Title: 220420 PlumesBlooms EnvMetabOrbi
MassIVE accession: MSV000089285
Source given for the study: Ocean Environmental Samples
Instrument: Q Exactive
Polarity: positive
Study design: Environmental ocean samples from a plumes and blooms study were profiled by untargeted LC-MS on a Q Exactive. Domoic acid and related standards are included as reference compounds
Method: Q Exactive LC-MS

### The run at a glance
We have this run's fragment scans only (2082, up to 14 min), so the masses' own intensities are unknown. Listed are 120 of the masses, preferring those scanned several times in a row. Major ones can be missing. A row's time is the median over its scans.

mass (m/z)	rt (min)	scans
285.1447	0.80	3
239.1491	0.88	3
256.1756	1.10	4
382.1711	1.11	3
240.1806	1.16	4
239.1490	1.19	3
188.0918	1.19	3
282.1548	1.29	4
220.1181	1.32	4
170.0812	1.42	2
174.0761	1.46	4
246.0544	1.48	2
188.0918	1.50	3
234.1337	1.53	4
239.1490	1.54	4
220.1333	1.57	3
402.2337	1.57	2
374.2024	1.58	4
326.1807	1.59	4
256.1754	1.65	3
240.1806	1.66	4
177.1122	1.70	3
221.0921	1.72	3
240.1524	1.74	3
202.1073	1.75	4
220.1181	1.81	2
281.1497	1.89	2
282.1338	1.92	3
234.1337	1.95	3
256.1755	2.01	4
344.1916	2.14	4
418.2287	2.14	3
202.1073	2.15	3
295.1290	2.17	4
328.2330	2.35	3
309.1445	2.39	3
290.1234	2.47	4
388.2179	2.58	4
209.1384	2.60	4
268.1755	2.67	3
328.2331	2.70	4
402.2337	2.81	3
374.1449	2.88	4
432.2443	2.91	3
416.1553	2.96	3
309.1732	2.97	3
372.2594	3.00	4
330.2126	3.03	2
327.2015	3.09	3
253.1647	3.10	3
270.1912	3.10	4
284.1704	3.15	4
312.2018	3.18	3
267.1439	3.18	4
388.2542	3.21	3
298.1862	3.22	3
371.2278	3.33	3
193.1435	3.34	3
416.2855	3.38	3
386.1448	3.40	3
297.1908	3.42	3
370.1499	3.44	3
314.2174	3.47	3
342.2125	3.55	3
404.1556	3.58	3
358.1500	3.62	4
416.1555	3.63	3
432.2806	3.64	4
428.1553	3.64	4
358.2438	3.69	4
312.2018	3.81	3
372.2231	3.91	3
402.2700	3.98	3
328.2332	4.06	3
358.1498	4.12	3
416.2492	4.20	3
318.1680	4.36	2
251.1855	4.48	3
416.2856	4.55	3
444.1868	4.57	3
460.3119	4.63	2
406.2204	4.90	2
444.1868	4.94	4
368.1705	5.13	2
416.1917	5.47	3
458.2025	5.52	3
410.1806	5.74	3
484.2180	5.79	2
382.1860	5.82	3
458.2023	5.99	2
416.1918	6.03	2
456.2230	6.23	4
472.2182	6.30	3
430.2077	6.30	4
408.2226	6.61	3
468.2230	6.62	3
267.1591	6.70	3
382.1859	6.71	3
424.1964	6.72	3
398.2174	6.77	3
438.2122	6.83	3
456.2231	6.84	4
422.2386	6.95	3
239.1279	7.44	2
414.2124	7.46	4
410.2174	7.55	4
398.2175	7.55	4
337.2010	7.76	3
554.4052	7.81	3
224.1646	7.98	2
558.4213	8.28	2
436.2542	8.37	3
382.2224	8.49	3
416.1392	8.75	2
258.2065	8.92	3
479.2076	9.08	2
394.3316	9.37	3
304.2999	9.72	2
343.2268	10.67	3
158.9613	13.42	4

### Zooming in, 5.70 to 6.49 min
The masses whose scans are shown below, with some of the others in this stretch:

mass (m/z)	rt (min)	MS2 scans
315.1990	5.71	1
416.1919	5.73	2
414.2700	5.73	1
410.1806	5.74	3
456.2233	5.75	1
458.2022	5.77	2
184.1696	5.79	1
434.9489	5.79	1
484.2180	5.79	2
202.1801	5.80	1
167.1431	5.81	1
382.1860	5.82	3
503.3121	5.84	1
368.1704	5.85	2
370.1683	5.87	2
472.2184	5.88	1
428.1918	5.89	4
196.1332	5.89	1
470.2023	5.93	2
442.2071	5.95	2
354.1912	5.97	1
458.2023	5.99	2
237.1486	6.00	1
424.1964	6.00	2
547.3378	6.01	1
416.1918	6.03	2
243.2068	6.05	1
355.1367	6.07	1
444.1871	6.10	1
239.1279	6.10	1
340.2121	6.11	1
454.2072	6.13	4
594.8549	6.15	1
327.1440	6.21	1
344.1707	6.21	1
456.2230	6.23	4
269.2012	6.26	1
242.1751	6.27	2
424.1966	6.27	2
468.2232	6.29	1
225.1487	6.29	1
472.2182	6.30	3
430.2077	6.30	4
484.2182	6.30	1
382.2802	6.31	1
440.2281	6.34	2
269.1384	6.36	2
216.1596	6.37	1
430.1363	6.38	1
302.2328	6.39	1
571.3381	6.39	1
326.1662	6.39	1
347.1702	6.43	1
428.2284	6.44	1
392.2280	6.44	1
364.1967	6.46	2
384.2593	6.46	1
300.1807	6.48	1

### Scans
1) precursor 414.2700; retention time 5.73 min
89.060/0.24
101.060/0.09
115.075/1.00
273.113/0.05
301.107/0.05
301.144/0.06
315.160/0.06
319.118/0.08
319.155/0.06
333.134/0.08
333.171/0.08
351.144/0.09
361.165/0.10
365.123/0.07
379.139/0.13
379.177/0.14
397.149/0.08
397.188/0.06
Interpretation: Ion C18H40NO9+, likely [M+NH4]+ of C18H36O9; structure open.
Peak formulas, by exact mass: 115.075 C6H11O2+; 101.060 C5H9O2+; 89.060 C4H9O2+

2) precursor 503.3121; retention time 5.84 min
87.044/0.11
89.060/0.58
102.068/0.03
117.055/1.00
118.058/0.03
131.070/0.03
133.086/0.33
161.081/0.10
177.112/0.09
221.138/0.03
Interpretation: Low-mass fragments fit 161.081 C7H13O4+, 133.086 C6H13O3+, 117.055 C5H9O3+, 89.060 C4H9O2+, 87.044 C4H7O2+. Ranked ion formulas (unconfirmed): C28H43N2O6+ 0.48.

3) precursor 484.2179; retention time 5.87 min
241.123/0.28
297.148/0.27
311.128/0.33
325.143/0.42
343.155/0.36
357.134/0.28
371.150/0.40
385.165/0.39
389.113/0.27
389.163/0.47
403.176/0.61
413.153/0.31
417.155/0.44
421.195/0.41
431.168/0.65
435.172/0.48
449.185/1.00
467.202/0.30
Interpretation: Ion formula C23H34NO10+; adduct and structure open.

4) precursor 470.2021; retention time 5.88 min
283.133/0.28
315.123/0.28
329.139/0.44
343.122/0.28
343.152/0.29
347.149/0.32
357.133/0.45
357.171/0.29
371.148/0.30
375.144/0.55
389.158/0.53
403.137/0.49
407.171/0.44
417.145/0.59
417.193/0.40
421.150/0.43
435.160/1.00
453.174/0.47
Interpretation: Ion C22H32NO10+, likely [M+NH4]+ of C22H28O10; structure open.
Peak formulas, by exact mass: 421.150 C21H25O9+; 407.171 C21H27O8+ (loss of CH5NO2); 375.144 C20H23O7+; 371.148 C21H23O6+; 357.171 C21H25O5+; 357.133 C20H21O6+; 347.149 C19H23O6+; 329.139 C19H21O5+

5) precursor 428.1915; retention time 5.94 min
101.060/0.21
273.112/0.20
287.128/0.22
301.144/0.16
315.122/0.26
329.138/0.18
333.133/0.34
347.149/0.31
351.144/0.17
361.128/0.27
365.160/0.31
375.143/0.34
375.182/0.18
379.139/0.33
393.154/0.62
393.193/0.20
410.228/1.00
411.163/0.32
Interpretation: Ion C20H30NO9+, likely [M+NH4]+ of C20H26O9; structure open.
Peak formulas, by exact mass: 393.154 C20H25O8+ (loss of H2O + NH3); 379.139 C19H23O8+; 375.143 C20H23O7+ (loss of 2 H2O + NH3); 365.160 C19H25O7+ (loss of CH5NO2); 361.128 C19H21O7+; 351.144 C18H23O7+ (loss of C2H7NO2); 347.149 C19H23O6+; 333.133 C18H21O6+; 329.138 C19H21O5+; 315.122 C18H19O5+; 301.144 C18H21O4+; 287.128 C17H19O4+; 101.060 C5H9O2+

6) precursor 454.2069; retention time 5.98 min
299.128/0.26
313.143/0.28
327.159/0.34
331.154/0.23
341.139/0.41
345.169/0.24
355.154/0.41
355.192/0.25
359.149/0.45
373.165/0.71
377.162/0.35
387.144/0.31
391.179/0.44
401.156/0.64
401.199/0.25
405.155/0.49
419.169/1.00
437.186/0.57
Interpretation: Ion C22H32NO9+, likely [M+NH4]+ of C22H28O9; structure open.
Peak formulas, by exact mass: 405.155 C21H25O8+; 387.144 C21H23O7+; 373.165 C21H25O6+; 359.149 C20H23O6+; 355.154 C21H23O5+; 345.169 C20H25O5+; 341.139 C20H21O5+; 331.154 C19H23O5+; 327.159 C20H23O4+; 313.143 C19H21O4+

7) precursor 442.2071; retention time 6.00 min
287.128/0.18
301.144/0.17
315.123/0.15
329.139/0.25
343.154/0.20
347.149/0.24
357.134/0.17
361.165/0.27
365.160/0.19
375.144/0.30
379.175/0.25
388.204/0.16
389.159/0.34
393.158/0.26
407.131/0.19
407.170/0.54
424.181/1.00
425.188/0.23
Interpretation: Ion C21H32NO9+, likely [M+NH4]+ of C21H28O9; structure open.
Peak formulas, by exact mass: 407.170 C21H27O8+ (loss of H2O + NH3); 379.175 C20H27O7+ (loss of CH5NO2); 375.144 C20H23O7+; 365.160 C19H25O7+ (loss of C2H7NO2); 361.165 C20H25O6+; 357.134 C20H21O6+; 347.149 C19H23O6+; 343.154 C20H23O5+; 329.139 C19H21O5+; 315.123 C18H19O5+; 301.144 C18H21O4+

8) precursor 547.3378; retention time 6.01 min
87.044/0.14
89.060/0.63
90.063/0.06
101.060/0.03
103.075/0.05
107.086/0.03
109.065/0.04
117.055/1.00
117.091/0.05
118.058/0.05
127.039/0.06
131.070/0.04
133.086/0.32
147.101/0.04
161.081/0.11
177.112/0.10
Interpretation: Low-mass fragments fit 161.081 C7H13O4+, 133.086 C6H13O3+, 127.039 C6H7O3+, 117.091 C6H13O2+, 117.055 C5H9O3+, 103.075 C5H11O2+, 89.060 C4H9O2+, 87.044 C4H7O2+.

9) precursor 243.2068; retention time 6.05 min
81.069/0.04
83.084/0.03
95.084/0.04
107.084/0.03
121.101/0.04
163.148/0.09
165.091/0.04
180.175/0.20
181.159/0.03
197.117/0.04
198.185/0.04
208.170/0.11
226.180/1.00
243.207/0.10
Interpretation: Ion C13H27N2O2+, likely [M+H]+ of C13H26N2O2; structure open. Class: Fatty Acyls.
Peak formulas, by exact mass: 243.207 C13H27N2O2+ (precursor); 226.180 C13H24NO2+ (loss of NH3); 208.170 C13H22NO+ (loss of H2O + NH3); 180.175 C12H22N+ (loss of CH5NO2); 163.148 C12H19+
Chance of each structure for C13H26N2O2 [M+H]+: 0.39 tridecanediamide, NC(=O)CCCCCCCCCCCC(N)=O; 0.61 other

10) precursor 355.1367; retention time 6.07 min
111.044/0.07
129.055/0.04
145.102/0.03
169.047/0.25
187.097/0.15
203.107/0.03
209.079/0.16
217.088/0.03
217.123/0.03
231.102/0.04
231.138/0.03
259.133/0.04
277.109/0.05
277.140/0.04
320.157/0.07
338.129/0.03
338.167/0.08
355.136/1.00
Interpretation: Ion C15H24NaO8+, likely [M+Na]+ of C15H24O8; structure open.
Peak formulas, by exact mass: 355.136 C15H24NaO8+ (precursor); 231.102 C14H15O3+; 217.123 C14H17O2+; 209.079 C9H14NaO4+; 203.107 C13H15O2+; 187.097 C9H15O4+; 169.047 C6H10NaO4+; 145.102 C11H13+; 129.055 C6H9O3+; 111.044 C6H7O2+
Chance of each structure for C15H24O8 [M+Na]+: 0.33 6-[2-(5-carboxypentanoyloxy)propoxy]-6-oxohexanoic acid, CC(COC(=O)CCCCC(=O)O)OC(=O)CCCCC(=O)O; 0.05 6-[3-(5-carboxypentanoyloxy)propoxy]-6-oxohexanoic acid, O=C(O)CCCCC(=O)OCCCOC(=O)CCCCC(=O)O; 0.62 other

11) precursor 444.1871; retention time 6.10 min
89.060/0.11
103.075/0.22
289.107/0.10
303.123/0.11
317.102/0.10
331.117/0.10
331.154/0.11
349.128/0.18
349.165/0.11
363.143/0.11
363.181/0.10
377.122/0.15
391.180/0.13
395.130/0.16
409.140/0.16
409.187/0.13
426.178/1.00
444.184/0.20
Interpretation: Ion formula C20H30NO10+; adduct and structure open. A better scan would help confirm this.

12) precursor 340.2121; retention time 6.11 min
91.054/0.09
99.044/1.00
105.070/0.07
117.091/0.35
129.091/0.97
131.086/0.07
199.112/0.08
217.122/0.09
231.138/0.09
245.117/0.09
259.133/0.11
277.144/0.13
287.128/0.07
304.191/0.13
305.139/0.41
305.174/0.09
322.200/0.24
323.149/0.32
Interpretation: Ion C18H30NO5+, likely [M+H]+ of C18H29NO5; structure open.
Peak formulas, by exact mass: 305.174 C18H25O4+ (loss of H2O + NH3); 304.191 C18H26NO3+ (loss of 2 H2O); 277.144 C16H21O4+; 259.133 C16H19O3+; 245.117 C15H17O3+; 231.138 C15H19O2+; 131.086 C10H11+; 129.091 C7H13O2+; 117.091 C6H13O2+; 105.070 C8H9+; 99.044 C5H7O2+; 91.054 C7H7+

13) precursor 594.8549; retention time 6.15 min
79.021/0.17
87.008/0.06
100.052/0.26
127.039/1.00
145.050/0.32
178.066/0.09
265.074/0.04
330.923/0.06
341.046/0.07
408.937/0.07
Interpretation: Low-mass fragments fit 145.050 C6H9O4+, 127.039 C6H7O3+, 87.008 C3H3O3+.

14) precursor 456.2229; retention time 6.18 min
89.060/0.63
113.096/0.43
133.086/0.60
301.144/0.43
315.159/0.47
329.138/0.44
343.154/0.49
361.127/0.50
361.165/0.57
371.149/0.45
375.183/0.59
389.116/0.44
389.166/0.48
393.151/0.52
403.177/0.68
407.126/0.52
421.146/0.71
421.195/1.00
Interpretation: Ion formula C22H34NO9+; adduct and structure open. A better scan would help confirm this.

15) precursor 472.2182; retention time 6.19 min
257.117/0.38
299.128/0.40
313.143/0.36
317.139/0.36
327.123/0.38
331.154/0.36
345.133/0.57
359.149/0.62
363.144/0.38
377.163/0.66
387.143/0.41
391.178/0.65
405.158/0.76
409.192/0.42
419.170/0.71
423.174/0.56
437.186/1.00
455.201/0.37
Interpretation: Ion C22H34NO10+, likely [M+NH4]+ of C22H30O10; structure open.

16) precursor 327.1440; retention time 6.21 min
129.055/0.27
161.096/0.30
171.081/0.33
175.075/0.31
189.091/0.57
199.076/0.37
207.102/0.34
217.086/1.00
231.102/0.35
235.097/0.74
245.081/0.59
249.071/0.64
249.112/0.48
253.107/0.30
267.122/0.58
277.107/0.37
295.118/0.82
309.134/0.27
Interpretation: Ion formula C16H23O7+; adduct and structure open.
Peak formulas, by exact mass: 309.134 C16H21O6+ (loss of H2O); 295.118 C15H19O6+ (loss of CH4O); 277.107 C15H17O5+; 267.122 C14H19O5+ (loss of C2H4O2); 253.107 C13H17O5+ (loss of C3H6O2); 249.112 C14H17O4+ (loss of C2H6O3); 245.081 C14H13O4+; 235.097 C13H15O4+ (loss of C3H8O3); 231.102 C14H15O3+; 217.086 C13H13O3+; 207.102 C12H15O3+; 199.076 C13H11O2+; 189.091 C12H13O2+; 175.075 C11H11O2+; 171.081 C12H11O+; 161.096 C11H13O+; 129.055 C6H9O3+

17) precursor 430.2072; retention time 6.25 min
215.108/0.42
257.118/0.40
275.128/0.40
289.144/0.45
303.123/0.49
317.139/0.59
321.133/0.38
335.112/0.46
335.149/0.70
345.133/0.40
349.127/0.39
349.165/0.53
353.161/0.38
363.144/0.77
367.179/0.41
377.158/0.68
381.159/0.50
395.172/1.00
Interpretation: Ion C20H32NO9+, likely [M+NH4]+ of C20H28O9; structure open.
Peak formulas, by exact mass: 363.144 C19H23O7+; 349.165 C19H25O6+; 345.133 C19H21O6+; 335.149 C18H23O6+; 335.112 C17H19O7+; 321.133 C17H21O6+; 317.139 C18H21O5+; 303.123 C17H19O5+; 289.144 C17H21O4+; 215.108 C14H15O2+

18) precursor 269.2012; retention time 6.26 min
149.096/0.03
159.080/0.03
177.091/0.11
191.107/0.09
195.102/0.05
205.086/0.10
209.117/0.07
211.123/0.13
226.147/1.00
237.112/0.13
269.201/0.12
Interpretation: Ion C18H25N2+, likely [M+H]+ of C18H24N2; structure open.
Peak formulas, by exact mass: 269.201 C18H25N2+ (precursor); 226.147 C15H18N2+•; 211.123 C14H15N2+ (loss of C4H10)
Chance of each structure for C18H24N2 [M+H]+: 0.47 N-propan-2-yl-4-[4-(propan-2-ylamino)phenyl]aniline, CC(C)Nc1ccc(-c2ccc(NC(C)C)cc2)cc1; 0.07 1-N-phenyl-4-N,4-N-di(propan-2-yl)benzene-1,4-diamine, CC(C)N(c1ccc(Nc2ccccc2)cc1)C(C)C; 0.03 4-N-phenyl-1-N,4-N-di(propan-2-yl)benzene-1,4-diamine, CC(C)Nc1ccc(N(c2ccccc2)C(C)C)cc1; 0.43 other

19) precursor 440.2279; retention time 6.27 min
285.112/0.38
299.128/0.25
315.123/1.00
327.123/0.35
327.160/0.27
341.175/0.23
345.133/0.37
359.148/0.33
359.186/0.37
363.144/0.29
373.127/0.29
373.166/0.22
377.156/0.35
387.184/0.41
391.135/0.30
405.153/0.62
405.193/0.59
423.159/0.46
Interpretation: Ion C22H34NO8+, likely [M+NH4]+ of C22H30O8; structure open.

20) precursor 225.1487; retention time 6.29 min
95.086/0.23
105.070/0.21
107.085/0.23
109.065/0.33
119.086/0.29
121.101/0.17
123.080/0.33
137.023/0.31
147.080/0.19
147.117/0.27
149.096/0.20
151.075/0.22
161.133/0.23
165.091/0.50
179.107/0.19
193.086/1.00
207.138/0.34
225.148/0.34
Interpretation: Ion formula C13H21O3+; adduct and structure open. May be an in-source fragment.
Peak formulas, by exact mass: 225.148 C13H21O3+ (precursor); 207.138 C13H19O2+ (loss of H2O); 179.107 C11H15O2+ (loss of C2H6O); 165.091 C10H13O2+ (loss of C3H8O); 161.133 C12H17+ (loss of CH2O2 + H2O); 151.075 C9H11O2+ (loss of C4H10O); 149.096 C10H13O+ (loss of C3H8O2); 147.117 C11H15+ (loss of C2H6O3); 147.080 C10H11O+; 123.080 C8H11O+; 121.101 C9H13+; 119.086 C9H11+; 109.065 C7H9O+; 107.085 C8H11+; 105.070 C8H9+; 95.086 C7H11+

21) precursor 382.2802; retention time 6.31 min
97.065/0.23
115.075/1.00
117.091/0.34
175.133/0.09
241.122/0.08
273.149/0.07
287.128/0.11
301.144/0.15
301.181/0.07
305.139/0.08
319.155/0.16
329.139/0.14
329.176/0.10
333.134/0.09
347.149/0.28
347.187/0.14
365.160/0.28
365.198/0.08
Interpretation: Ion C18H40NO7+, likely [M+NH4]+ of C18H36O7; structure open.
Peak formulas, by exact mass: 175.133 C9H19O3+; 117.091 C6H13O2+; 115.075 C6H11O2+; 97.065 C6H9O+

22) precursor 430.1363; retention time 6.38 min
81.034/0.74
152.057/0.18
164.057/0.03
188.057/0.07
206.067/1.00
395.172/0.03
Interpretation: Low-mass fragments fit 81.034 C5H5O+.

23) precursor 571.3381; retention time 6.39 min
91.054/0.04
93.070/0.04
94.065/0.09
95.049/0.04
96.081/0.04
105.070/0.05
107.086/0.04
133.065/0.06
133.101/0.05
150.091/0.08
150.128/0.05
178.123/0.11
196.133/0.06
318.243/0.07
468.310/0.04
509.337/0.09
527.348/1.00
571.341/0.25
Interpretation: Ion C32H47N2O7+, likely [M+H]+ of C32H46N2O7; structure open.
Peak formulas, by exact mass: 571.341 C32H47N2O7+ (precursor); 527.348 C31H47N2O5+ (loss of CO2); 509.337 C31H45N2O4+ (loss of CH2O3); 468.310 C29H42NO4+; 318.243 C20H32NO2+; 196.133 C11H18NO2+; 178.123 C11H16NO+; 150.128 C10H16N+; 150.091 C9H12NO+; 133.101 C10H13+; 133.065 C9H9O+; 107.086 C8H11+; 105.070 C8H9+; 96.081 C6H10N+; 95.049 C6H7O+; 94.065 C6H8N+; 93.070 C7H9+; 91.054 C7H7+

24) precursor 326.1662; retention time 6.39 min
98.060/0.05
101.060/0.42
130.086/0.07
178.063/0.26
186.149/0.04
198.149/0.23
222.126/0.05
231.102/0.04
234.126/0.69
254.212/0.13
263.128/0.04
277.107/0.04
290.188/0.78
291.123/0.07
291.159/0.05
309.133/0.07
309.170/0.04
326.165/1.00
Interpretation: Low-mass fragments fit 101.060 C5H9O2+, 98.060 C5H8NO+.

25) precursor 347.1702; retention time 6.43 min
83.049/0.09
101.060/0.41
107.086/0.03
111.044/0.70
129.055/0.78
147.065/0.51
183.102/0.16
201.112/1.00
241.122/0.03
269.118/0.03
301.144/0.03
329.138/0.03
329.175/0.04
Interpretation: Ion C16H27O8+, likely [M+H]+ of C16H26O8; structure open.
Peak formulas, by exact mass: 201.112 C10H17O4+; 183.102 C10H15O3+; 147.065 C6H11O4+; 129.055 C6H9O3+; 111.044 C6H7O2+; 101.060 C5H9O2+; 83.049 C5H7O+
Chance of each structure for C16H26O8 [M+H]+: 0.46 6-[4-(5-carboxypentanoyloxy)butoxy]-6-oxohexanoic acid, O=C(O)CCCCC(=O)OCCCCOC(=O)CCCCC(=O)O; 0.15 6-[3-(5-carboxypentanoyloxy)butoxy]-6-oxohexanoic acid, CC(CCOC(=O)CCCCC(=O)O)OC(=O)CCCCC(=O)O; 0.05 CC(COC(=O)CCCCC(=O)O)COC(=O)CCCCC(=O)O; 0.34 other

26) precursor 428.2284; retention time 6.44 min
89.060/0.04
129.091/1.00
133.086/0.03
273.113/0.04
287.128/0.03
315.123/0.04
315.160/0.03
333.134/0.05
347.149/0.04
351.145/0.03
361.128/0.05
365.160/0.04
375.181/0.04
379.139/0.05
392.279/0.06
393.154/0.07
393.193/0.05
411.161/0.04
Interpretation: Ion C21H34NO8+, likely [M+NH4]+ of C21H30O8; structure open.
Peak formulas, by exact mass: 365.160 C19H25O7+; 333.134 C18H21O6+; 129.091 C7H13O2+; 89.060 C4H9O2+

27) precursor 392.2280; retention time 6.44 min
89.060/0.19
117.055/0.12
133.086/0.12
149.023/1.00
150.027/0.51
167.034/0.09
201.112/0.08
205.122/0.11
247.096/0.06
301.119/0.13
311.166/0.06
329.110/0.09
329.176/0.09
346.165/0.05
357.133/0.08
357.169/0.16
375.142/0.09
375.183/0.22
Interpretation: Ion formula probably C18H34NO8+.
Peak formulas, by exact mass: 205.122 C13H17O2+; 201.112 C10H17O4+; 167.034 C8H7O4+; 149.023 C8H5O3+; 133.086 C6H13O3+; 117.055 C5H9O3+; 89.060 C4H9O2+

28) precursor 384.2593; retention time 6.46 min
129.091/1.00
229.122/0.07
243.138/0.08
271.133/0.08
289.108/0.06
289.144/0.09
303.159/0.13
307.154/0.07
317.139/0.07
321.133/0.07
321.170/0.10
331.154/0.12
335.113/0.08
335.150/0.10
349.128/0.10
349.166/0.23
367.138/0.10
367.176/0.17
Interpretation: Ion formula probably C17H38NO8+. Another ion of the same compound would help confirm this.
Peak formulas, by exact mass: 129.091 C7H13O2+

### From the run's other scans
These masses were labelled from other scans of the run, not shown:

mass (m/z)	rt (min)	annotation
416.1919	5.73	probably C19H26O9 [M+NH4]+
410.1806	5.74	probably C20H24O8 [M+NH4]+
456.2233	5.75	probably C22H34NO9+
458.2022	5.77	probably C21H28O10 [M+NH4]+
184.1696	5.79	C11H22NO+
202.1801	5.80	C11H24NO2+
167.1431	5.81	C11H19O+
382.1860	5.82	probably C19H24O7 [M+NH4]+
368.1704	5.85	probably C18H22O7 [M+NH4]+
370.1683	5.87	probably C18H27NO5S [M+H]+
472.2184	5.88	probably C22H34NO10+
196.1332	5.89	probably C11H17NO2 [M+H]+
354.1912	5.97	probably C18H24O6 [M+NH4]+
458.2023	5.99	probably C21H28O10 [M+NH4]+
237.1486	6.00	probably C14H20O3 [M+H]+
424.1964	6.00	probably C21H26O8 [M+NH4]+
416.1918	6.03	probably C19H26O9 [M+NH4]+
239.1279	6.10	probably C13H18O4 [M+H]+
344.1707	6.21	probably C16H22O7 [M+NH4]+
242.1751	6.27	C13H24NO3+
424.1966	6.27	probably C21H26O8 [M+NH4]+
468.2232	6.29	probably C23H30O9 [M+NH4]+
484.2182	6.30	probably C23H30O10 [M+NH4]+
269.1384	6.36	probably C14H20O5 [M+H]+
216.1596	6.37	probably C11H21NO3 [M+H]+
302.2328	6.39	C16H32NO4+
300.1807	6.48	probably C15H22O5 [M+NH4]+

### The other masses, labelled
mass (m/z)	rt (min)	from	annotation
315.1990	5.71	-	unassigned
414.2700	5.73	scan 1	probably C18H36O9 [M+NH4]+
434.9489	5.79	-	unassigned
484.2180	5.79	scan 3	probably C23H34NO10+
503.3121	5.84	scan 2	unassigned
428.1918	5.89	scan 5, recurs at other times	probably C20H26O9 [M+NH4]+ (perhaps background, or a peak's tail)
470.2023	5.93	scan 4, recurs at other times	probably C22H28O10 [M+NH4]+ (perhaps background, or a peak's tail)
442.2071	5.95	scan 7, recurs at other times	probably C21H28O9 [M+NH4]+ (perhaps background, or a peak's tail)
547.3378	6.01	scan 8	unassigned
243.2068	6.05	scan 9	probably C13H26N2O2 [M+H]+
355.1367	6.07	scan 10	probably C15H24O8 [M+Na]+
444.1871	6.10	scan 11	probably C20H30NO10+
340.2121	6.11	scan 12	probably C18H29NO5 [M+H]+
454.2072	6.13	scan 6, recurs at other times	probably C22H28O9 [M+NH4]+ (perhaps background, or a peak's tail)
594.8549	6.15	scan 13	unassigned
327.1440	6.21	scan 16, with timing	probably [M+H]+ of the molecule that gives 344.1707 (C16H22O7)
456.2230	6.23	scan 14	probably C22H34NO9+
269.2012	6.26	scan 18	probably C18H24N2 [M+H]+
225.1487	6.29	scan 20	C13H21O3+
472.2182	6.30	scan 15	probably C22H30O10 [M+NH4]+
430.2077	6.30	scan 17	probably C20H28O9 [M+NH4]+
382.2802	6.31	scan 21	probably C18H36O7 [M+NH4]+
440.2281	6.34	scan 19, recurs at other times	probably C22H30O8 [M+NH4]+ (perhaps background, or a peak's tail)
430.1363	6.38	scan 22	unassigned
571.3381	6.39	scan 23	probably C32H46N2O7 [M+H]+
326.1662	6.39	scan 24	unassigned
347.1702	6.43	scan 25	probably C16H26O8 [M+H]+
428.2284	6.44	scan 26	probably C21H30O8 [M+NH4]+
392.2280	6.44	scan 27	tentatively C18H34NO8+
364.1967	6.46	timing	probably [M+NH4]+ of the molecule that gives 347.1702 (C16H26O8)
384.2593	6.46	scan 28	tentatively C17H38NO8+

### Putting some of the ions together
- At 6.21 min, 2 masses probably come from one molecule, C16H22O7: 344.1707 [M+NH4]+ and 327.1440 [M+H]+.
- At 6.43 min, 2 masses probably come from one molecule, C16H26O8: 347.1702 [M+H]+ and 364.1967 [M+NH4]+.